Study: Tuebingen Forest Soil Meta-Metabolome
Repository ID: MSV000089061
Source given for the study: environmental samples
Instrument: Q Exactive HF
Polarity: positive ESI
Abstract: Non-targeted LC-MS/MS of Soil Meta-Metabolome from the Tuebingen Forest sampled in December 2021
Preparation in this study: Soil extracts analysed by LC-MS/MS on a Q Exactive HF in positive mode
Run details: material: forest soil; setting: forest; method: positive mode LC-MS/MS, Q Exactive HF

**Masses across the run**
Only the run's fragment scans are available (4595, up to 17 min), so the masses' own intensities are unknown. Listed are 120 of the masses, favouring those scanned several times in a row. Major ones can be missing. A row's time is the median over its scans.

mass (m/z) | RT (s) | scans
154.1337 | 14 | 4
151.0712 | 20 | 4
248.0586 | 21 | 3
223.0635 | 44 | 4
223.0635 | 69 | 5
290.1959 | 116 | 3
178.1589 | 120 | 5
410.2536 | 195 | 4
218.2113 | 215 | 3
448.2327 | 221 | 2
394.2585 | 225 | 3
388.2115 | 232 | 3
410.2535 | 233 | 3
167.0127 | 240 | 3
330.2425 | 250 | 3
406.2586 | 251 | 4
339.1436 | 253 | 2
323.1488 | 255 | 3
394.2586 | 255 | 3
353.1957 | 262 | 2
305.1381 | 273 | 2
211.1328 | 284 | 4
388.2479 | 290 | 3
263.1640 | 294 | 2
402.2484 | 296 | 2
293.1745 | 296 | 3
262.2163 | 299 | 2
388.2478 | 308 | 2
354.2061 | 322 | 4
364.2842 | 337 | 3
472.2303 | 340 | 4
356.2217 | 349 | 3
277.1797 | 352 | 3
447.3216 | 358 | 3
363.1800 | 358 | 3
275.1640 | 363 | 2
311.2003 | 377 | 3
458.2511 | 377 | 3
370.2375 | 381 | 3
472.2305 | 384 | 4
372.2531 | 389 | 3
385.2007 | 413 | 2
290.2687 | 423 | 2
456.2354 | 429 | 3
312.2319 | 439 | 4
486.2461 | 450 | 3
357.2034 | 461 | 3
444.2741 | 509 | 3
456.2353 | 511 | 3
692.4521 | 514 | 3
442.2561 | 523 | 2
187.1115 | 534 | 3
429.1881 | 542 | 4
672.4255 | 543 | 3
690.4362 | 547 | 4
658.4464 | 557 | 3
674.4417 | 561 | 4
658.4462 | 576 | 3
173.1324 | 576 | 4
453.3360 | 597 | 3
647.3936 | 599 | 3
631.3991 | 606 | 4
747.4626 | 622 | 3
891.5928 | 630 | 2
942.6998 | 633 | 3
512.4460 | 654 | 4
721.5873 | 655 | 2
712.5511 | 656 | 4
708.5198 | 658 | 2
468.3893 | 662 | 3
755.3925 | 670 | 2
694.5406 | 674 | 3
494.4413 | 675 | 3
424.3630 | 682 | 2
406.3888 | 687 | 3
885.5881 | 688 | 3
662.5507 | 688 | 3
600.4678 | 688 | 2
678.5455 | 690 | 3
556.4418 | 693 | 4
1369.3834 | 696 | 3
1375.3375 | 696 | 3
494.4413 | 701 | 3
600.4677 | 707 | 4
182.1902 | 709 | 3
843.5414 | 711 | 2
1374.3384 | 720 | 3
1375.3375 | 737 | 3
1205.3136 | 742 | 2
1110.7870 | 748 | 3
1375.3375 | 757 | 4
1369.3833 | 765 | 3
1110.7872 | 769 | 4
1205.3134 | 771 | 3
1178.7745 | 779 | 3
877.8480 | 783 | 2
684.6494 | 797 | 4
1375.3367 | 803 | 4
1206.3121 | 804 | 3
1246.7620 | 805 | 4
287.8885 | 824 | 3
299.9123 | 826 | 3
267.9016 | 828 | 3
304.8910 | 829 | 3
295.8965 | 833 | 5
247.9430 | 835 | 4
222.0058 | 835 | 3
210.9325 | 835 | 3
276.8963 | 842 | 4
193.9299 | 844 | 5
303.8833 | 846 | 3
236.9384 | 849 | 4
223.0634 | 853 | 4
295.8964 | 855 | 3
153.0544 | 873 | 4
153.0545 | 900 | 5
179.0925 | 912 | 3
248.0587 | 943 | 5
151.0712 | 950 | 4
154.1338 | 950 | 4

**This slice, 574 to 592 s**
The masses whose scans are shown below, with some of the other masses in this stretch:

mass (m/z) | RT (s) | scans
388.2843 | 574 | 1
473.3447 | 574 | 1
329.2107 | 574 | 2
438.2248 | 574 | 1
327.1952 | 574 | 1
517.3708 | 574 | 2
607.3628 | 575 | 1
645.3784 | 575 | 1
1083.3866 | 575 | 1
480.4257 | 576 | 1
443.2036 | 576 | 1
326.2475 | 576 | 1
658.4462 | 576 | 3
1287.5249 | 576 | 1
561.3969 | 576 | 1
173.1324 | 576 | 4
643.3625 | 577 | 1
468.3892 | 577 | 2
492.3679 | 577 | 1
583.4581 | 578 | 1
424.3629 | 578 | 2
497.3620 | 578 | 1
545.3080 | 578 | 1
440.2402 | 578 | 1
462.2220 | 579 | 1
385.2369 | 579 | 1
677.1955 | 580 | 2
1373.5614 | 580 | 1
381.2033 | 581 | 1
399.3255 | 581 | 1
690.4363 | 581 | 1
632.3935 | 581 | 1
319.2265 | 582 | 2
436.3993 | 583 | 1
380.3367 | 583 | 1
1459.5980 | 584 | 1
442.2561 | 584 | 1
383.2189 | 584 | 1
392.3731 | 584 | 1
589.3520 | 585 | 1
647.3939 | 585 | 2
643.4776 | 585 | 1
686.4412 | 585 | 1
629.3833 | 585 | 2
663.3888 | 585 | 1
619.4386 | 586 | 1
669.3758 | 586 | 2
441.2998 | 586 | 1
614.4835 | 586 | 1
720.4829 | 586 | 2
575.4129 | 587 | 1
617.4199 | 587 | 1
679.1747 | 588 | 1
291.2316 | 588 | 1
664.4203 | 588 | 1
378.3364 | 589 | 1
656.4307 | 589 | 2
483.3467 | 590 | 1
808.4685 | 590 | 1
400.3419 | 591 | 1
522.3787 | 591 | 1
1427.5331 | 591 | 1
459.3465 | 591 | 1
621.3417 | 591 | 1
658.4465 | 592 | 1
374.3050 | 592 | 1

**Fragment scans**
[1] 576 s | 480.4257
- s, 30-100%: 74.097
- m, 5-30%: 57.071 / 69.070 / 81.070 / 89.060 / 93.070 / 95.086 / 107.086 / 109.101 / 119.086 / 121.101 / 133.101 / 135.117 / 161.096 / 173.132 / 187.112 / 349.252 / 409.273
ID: Tentative composition C26H58NO6+. Class: Organooxygen compounds. This scan alone may not settle the call.
Peak assignments: m/z 161.096 C11H13O+ | m/z 119.086 C9H11+ | m/z 109.101 C8H13+ | m/z 107.086 C8H11+ | m/z 95.086 C7H11+ | m/z 93.070 C7H9+ | m/z 81.070 C6H9+ | m/z 69.070 C5H9+ | m/z 57.071 C4H9+

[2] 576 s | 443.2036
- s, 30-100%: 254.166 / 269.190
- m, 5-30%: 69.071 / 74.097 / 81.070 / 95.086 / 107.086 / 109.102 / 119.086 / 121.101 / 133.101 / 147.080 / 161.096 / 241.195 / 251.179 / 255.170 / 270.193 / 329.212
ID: Low-mass fragments fit 119.086 C9H11+, 109.102 C8H13+, 107.086 C8H11+, 95.086 C7H11+, 81.070 C6H9+.

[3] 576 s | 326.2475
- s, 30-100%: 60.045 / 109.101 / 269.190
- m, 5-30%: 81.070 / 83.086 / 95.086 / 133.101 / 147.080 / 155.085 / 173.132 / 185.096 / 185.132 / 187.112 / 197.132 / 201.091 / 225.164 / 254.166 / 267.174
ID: Tentative composition C22H32NO+.
Peak assignments: m/z 269.190 C19H25O+ (C3H7N lost) | m/z 267.174 C19H23O+ (C3H9N lost) | m/z 254.166 C18H22O+• | m/z 225.164 C17H21+ (C5H11NO lost) | m/z 197.132 C15H17+ (C7H15NO lost) | m/z 187.112 C13H15O+ (C9H17N lost) | m/z 185.132 C14H17+ (C8H15NO lost) | m/z 185.096 C13H13O+ (C9H19N lost) | m/z 155.085 C12H11+ (C10H21NO lost) | m/z 147.080 C10H11O+ (C12H21N lost) | m/z 109.101 C8H13+ | m/z 95.086 C7H11+ | m/z 83.086 C6H11+ | m/z 81.070 C6H9+ | m/z 60.045 C2H6NO+

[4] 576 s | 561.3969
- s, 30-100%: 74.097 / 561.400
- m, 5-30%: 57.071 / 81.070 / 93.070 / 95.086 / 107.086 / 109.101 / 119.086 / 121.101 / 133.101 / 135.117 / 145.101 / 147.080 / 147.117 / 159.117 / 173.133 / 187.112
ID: Tentative composition C28H58NaO9+. This ion alone may not settle the call.

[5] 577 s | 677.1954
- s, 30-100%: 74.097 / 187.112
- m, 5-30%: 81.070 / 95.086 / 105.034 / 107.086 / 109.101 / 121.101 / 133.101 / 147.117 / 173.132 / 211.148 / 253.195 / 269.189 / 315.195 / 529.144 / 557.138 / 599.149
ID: Mass differences fit C6H6 to 599.149. Low-mass fragments fit 109.101 C8H13+, 107.086 C8H11+, 95.086 C7H11+.

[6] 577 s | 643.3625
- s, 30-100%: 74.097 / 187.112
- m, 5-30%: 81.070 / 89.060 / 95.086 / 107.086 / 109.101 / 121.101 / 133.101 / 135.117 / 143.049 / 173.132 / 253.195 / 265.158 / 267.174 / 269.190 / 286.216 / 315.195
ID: Low-mass fragments fit 109.101 C8H13+, 107.086 C8H11+, 95.086 C7H11+, 89.060 C4H9O2+, 81.070 C6H9+.

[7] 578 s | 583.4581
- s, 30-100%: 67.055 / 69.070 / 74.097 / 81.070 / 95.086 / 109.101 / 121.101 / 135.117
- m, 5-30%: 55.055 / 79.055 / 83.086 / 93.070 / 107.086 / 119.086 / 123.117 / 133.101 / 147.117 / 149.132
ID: Low-mass fragments fit 149.132 C11H17+, 123.117 C9H15+, 119.086 C9H11+, 109.101 C8H13+, 107.086 C8H11+, 95.086 C7H11+, 93.070 C7H9+, 83.086 C6H11+, 81.070 C6H9+, 79.055 C6H7+.

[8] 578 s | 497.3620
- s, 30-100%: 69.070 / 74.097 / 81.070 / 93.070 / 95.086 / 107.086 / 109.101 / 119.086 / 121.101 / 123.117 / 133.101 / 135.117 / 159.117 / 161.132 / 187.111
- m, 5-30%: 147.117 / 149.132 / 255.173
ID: The ion is C32H49O4+. Class: Prenol lipids.
Peak assignments: m/z 187.111 C13H15O+ | m/z 161.132 C12H17+ | m/z 149.132 C11H17+ | m/z 123.117 C9H15+ | m/z 119.086 C9H11+ | m/z 109.101 C8H13+ | m/z 107.086 C8H11+ | m/z 95.086 C7H11+ | m/z 93.070 C7H9+ | m/z 81.070 C6H9+ | m/z 69.070 C5H9+

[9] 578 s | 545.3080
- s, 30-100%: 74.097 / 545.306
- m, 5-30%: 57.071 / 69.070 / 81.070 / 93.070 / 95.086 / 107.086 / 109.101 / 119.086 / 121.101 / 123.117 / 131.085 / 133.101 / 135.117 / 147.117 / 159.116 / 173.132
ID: Low-mass fragments fit 123.117 C9H15+, 119.086 C9H11+, 109.101 C8H13+, 107.086 C8H11+, 95.086 C7H11+, 81.070 C6H9+, 69.070 C5H9+.

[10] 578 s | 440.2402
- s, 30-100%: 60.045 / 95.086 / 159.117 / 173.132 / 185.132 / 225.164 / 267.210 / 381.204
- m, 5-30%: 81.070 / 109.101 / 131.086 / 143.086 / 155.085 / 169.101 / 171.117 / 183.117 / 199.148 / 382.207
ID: Tentative composition C24H35NNaO5+. This ion alone may not settle the call.
Peak assignments: m/z 381.204 C22H30NaO4+ (C2H5NO lost) | m/z 267.210 C20H27+ (C4H8NNaO5 lost) | m/z 225.164 C17H21+ | m/z 199.148 C15H19+ | m/z 185.132 C14H17+ | m/z 183.117 C14H15+ | m/z 169.101 C13H13+ | m/z 155.085 C12H11+ | m/z 143.086 C11H11+ | m/z 109.101 C8H13+ | m/z 95.086 C7H11+ | m/z 81.070 C6H9+ | m/z 60.045 C2H6NO+

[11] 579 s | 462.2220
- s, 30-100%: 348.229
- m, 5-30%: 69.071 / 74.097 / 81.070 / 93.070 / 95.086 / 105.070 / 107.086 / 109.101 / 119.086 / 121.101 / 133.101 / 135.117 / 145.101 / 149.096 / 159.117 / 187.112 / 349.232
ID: Low-mass fragments fit 149.096 C10H13O+, 119.086 C9H11+, 109.101 C8H13+, 107.086 C8H11+, 105.070 C8H9+, 95.086 C7H11+, 93.070 C7H9+, 81.070 C6H9+.

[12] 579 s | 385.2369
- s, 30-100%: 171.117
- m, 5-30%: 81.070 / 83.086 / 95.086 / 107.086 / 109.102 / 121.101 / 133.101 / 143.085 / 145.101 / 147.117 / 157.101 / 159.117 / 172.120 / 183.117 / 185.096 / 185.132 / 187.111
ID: C24H33O4+; most likely C24H32O4 as [M+H]+. No structure assigned. Class: Prenol lipids.
Peak assignments: m/z 187.111 C13H15O+ (C11H18O3 lost) | m/z 185.132 C14H17+ | m/z 185.096 C13H13O+ | m/z 183.117 C14H15+ | m/z 157.101 C12H13+ | m/z 143.085 C11H11+ | m/z 109.102 C8H13+ | m/z 107.086 C8H11+ | m/z 95.086 C7H11+ | m/z 83.086 C6H11+ | m/z 81.070 C6H9+
Possible structures (probability): Abiesadine i, CC(C)(O)c1ccc2c(c1)CCC1C(C)(COC(=O)CCC(=O)O)CCCC21C as [M+H-H2O]+ 9% | C=C(C)c1ccc2c(c1)CCC1C(C)(COC(=O)CCC(=O)O)CCCC21C as [M+H]+ (in silico) 3% | other 88%

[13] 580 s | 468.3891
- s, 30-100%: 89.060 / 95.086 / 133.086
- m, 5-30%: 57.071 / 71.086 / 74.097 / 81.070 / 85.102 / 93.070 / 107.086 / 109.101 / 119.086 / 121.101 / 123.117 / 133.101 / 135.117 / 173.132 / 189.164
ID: C24H54NO7+; most likely C24H50O7 as [M+NH4]+. No structure assigned. This scan alone may not settle the call.
Peak assignments: m/z 189.164 C14H21+ | m/z 123.117 C9H15+ | m/z 119.086 C9H11+ | m/z 109.101 C8H13+ | m/z 107.086 C8H11+ | m/z 95.086 C7H11+ | m/z 93.070 C7H9+ | m/z 85.102 C6H13+ | m/z 81.070 C6H9+ | m/z 71.086 C5H11+ | m/z 57.071 C4H9+
Possible structures for C24H50O7 [M+NH4]+ (probability): Hexaethylene glycol monododecyl ether, CCCCCCCCCCCCOCCOCCOCCOCCOCCOCCO 35% | other 65%

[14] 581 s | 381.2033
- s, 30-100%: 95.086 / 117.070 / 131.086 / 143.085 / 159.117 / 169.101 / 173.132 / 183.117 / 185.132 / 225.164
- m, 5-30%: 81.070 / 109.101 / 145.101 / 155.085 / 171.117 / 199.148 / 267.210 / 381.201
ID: Tentative composition C22H30NaO4+.
Peak assignments: m/z 381.201 C22H30NaO4+ precursor | m/z 267.210 C20H27+ (C2H3NaO4 lost) | m/z 225.164 C17H21+ (C5H9NaO4 lost) | m/z 199.148 C15H19+ (C7H11NaO4 lost) | m/z 185.132 C14H17+ (C8H13NaO4 lost) | m/z 183.117 C14H15+ (C8H15NaO4 lost) | m/z 169.101 C13H13+ | m/z 155.085 C12H11+ | m/z 143.085 C11H11+ | m/z 117.070 C9H9+ | m/z 109.101 C8H13+ | m/z 95.086 C7H11+ | m/z 81.070 C6H9+

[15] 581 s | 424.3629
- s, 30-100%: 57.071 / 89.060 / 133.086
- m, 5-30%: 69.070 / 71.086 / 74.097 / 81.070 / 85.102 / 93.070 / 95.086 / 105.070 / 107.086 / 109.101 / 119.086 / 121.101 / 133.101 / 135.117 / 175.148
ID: [M+NH4]+ of C22H46O6; probably Laureth-5, CCCCCCCCCCCCOCCOCCOCCOCCOCCO or a near isomer. This scan alone may not settle the call.
Peak assignments: m/z 175.148 C13H19+ | m/z 119.086 C9H11+ | m/z 109.101 C8H13+ | m/z 107.086 C8H11+ | m/z 105.070 C8H9+ | m/z 95.086 C7H11+ | m/z 93.070 C7H9+ | m/z 85.102 C6H13+ | m/z 81.070 C6H9+ | m/z 71.086 C5H11+ | m/z 69.070 C5H9+ | m/z 57.071 C4H9+
Possible structures for C22H46O6 [M+NH4]+ (probability): Laureth-5, CCCCCCCCCCCCOCCOCCOCCOCCOCCO 38% | other 62%

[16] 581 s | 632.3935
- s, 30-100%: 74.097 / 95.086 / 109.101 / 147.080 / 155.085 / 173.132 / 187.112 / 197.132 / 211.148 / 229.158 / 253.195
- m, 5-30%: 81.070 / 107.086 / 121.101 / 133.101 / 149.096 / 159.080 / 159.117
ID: Tentative formulas, best first: C39H54NO6+, score 0.59. Under C39H54NO6+: peaks explained: 253.195 C19H25+, 229.158 C16H21O+, 211.148 C16H19+, 197.132 C15H17+, 187.112 C13H15O+, 159.080 C11H11O+, 155.085 C12H11+, 149.096 C10H13O+, 147.080 C10H11O+, 109.101 C8H13+, 107.086 C8H11+, 95.086 C7H11+, 81.070 C6H9+, 74.097 C4H12N+.

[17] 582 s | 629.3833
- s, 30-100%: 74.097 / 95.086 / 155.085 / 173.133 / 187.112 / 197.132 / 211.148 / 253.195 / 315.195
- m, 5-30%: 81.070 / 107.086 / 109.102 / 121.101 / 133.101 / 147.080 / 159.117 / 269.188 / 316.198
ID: Tentative composition C40H53O6+.
Peak assignments: m/z 315.195 C20H27O3+ | m/z 253.195 C19H25+ | m/z 211.148 C16H19+ | m/z 197.132 C15H17+ | m/z 187.112 C13H15O+ | m/z 155.085 C12H11+ | m/z 147.080 C10H11O+ | m/z 109.102 C8H13+ | m/z 107.086 C8H11+ | m/z 95.086 C7H11+ | m/z 81.070 C6H9+

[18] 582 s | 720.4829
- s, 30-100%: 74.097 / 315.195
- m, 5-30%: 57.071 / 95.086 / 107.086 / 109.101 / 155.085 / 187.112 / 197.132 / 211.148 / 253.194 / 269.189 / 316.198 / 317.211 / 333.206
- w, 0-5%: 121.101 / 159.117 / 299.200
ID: Low-mass fragments fit 155.085 C12H11+, 109.101 C8H13+, 107.086 C8H11+, 95.086 C7H11+.

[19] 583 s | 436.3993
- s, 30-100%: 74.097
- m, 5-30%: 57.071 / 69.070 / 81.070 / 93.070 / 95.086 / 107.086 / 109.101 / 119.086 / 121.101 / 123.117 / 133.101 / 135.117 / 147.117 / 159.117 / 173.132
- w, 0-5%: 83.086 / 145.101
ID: The ion is C24H54NO5+. Class: Organooxygen compounds. This scan alone may not settle the call.
Peak assignments: m/z 123.117 C9H15+ | m/z 119.086 C9H11+ | m/z 109.101 C8H13+ | m/z 107.086 C8H11+ | m/z 95.086 C7H11+ | m/z 93.070 C7H9+ | m/z 83.086 C6H11+ | m/z 81.070 C6H9+ | m/z 69.070 C5H9+ | m/z 57.071 C4H9+

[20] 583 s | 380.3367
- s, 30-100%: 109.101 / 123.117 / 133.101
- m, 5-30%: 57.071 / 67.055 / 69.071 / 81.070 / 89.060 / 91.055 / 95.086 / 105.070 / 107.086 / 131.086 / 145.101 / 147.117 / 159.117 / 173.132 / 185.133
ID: Tentatively 3,6,9,12-Tetraoxatetracosan-1-ol, CCCCCCCCCCCCOCCOCCOCCOCCO or a related isomer (C20H42O5, [M+NH4]+). Class: Organooxygen compounds. This scan alone may not settle the call.
Peak assignments: m/z 123.117 C9H15+ | m/z 109.101 C8H13+ | m/z 107.086 C8H11+ | m/z 105.070 C8H9+ | m/z 95.086 C7H11+ | m/z 91.055 C7H7+ | m/z 81.070 C6H9+ | m/z 69.071 C5H9+ | m/z 67.055 C5H7+ | m/z 57.071 C4H9+

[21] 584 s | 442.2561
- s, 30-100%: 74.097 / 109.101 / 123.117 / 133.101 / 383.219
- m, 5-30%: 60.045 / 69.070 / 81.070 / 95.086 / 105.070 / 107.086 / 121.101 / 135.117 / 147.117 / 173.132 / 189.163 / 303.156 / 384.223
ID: Tentative composition C24H37NNaO5+. This ion alone may not settle the call.
Peak assignments: m/z 383.219 C22H32NaO4+ (C2H5NO lost) | m/z 303.156 C16H24NaO4+ (C8H13NO lost) | m/z 189.163 C14H21+ | m/z 123.117 C9H15+ | m/z 109.101 C8H13+ | m/z 107.086 C8H11+ | m/z 105.070 C8H9+ | m/z 95.086 C7H11+ | m/z 81.070 C6H9+ | m/z 74.097 C4H12N+ | m/z 69.070 C5H9+ | m/z 60.045 C2H6NO+

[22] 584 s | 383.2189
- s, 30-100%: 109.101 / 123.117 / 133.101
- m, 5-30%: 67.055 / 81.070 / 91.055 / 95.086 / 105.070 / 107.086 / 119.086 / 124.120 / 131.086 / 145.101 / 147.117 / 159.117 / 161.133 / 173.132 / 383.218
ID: Tentative composition C22H32NaO4+.
Peak assignments: m/z 383.218 C22H32NaO4+ precursor | m/z 161.133 C12H17+ | m/z 123.117 C9H15+ | m/z 119.086 C9H11+ | m/z 109.101 C8H13+ | m/z 107.086 C8H11+ | m/z 105.070 C8H9+ | m/z 95.086 C7H11+ | m/z 91.055 C7H7+ | m/z 81.070 C6H9+ | m/z 67.055 C5H7+

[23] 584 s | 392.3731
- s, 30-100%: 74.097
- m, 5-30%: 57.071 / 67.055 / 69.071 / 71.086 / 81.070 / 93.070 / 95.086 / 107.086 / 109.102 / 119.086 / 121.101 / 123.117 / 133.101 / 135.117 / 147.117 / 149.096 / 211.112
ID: Tentative composition C22H50NO4+. Class: Organooxygen compounds. This scan alone may not settle the call.
Peak assignments: m/z 123.117 C9H15+ | m/z 119.086 C9H11+ | m/z 109.102 C8H13+ | m/z 107.086 C8H11+ | m/z 95.086 C7H11+ | m/z 93.070 C7H9+ | m/z 81.070 C6H9+ | m/z 71.086 C5H11+ | m/z 69.071 C5H9+ | m/z 67.055 C5H7+ | m/z 57.071 C4H9+

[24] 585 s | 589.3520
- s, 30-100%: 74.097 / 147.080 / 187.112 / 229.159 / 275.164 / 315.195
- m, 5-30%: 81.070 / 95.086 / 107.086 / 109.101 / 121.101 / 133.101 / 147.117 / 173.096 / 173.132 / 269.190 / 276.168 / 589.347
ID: Low-mass fragments fit 109.101 C8H13+, 107.086 C8H11+, 95.086 C7H11+.

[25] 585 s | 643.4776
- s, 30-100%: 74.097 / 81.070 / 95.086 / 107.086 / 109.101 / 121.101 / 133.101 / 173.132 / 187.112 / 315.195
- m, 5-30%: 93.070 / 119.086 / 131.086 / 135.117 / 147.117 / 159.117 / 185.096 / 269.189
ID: Low-mass fragments fit 119.086 C9H11+, 109.101 C8H13+, 107.086 C8H11+, 95.086 C7H11+, 93.070 C7H9+.

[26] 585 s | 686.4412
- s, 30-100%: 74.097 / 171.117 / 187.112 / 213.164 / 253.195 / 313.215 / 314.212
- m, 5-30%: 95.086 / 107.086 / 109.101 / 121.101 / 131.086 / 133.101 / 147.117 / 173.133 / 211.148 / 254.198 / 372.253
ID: Low-mass fragments fit 109.101 C8H13+, 107.086 C8H11+, 95.086 C7H11+.

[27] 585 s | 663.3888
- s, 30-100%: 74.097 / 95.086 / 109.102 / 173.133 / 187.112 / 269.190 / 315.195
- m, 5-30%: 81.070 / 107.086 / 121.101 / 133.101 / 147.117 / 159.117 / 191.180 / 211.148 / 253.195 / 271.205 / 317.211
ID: Low-mass fragments fit 109.102 C8H13+, 107.086 C8H11+, 95.086 C7H11+.

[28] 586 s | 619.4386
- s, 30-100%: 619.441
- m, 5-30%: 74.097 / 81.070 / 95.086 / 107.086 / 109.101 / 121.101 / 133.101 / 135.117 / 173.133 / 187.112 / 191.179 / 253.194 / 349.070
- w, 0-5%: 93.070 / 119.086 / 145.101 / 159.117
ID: Low-mass fragments fit 119.086 C9H11+, 109.101 C8H13+, 107.086 C8H11+, 95.086 C7H11+, 93.070 C7H9+.

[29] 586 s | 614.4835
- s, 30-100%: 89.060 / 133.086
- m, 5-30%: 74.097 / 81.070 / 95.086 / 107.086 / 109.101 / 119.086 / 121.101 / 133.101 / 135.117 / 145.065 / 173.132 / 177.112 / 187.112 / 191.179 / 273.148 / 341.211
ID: Tentative composition C31H68NO10+. Class: Organooxygen compounds. This scan alone may not settle the call.
Peak assignments: m/z 273.148 C17H21O3+ | m/z 191.179 C14H23+ | m/z 187.112 C13H15O+ | m/z 177.112 C8H17O4+ | m/z 145.065 C10H9O+ | m/z 119.086 C9H11+ | m/z 109.101 C8H13+ | m/z 107.086 C8H11+ | m/z 95.086 C7H11+ | m/z 89.060 C4H9O2+ | m/z 81.070 C6H9+

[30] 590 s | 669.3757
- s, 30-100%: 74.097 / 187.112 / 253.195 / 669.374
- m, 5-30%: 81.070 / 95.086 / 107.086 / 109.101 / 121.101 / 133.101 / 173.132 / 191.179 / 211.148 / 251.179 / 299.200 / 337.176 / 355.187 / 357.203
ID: Low-mass fragments fit 109.101 C8H13+, 107.086 C8H11+, 95.086 C7H11+.

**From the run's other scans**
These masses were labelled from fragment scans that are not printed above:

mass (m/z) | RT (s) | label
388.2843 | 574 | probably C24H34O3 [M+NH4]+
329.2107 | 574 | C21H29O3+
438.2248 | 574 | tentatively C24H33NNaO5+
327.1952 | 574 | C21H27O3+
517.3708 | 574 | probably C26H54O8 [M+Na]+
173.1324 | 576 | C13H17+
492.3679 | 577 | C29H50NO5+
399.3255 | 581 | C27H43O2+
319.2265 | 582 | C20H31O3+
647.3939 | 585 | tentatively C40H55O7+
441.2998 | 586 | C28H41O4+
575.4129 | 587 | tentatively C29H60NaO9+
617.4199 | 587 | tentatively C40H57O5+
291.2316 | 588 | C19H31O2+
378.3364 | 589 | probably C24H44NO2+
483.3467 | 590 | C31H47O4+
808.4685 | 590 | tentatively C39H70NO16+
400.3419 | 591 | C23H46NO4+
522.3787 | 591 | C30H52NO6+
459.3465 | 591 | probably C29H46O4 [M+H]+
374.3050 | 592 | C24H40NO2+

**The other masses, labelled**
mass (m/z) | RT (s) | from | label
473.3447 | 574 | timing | probably [M+Na]+ of the molecule that gives 468.3892 (C24H50O7)
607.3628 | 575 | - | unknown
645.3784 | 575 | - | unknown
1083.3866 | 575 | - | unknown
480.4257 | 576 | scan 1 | tentatively C26H58NO6+
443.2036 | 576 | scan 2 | unknown
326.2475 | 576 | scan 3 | tentatively C22H32NO+
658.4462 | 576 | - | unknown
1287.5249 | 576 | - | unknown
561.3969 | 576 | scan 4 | tentatively C28H58NaO9+
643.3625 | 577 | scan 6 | unknown
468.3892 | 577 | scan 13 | probably C24H50O7 [M+NH4]+
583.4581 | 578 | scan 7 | unknown
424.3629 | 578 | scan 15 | likely Laureth-5 or an isomer, C22H46O6 [M+NH4]+, usually a lab contaminant
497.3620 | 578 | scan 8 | C32H49O4+
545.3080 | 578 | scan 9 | unknown
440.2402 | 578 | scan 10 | tentatively C24H35NNaO5+
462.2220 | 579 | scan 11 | unknown
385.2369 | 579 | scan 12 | probably C24H32O4 [M+H]+
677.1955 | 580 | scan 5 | unknown
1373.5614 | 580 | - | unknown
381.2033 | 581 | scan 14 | tentatively C22H30NaO4+
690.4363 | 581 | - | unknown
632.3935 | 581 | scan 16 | unknown
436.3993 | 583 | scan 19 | probably C24H54NO5+
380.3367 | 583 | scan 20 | tentatively 3,6,9,12-Tetraoxatetracosan-1-ol or an isomer, C20H42O5 [M+NH4]+, usually a lab contaminant
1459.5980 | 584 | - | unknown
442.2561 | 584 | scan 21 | tentatively C24H37NNaO5+
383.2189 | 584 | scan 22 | tentatively C22H32NaO4+
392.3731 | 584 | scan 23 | tentatively C22H50NO4+
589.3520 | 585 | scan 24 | unknown
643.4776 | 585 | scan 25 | unknown
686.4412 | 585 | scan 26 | unknown
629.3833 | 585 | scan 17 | tentatively C40H53O6+
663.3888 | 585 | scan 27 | unknown
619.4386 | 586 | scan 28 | unknown
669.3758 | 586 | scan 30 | unknown
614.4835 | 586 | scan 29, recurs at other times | tentatively C31H68NO10+ (perhaps background, or a peak's tail)
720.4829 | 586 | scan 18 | unknown
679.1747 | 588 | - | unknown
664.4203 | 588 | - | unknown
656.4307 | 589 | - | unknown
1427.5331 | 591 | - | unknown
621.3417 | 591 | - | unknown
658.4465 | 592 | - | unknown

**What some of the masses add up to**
- At 577 s, 2 masses probably come from one molecule, C24H50O7: 468.3892 [M+NH4]+ and 473.3447 [M+Na]+.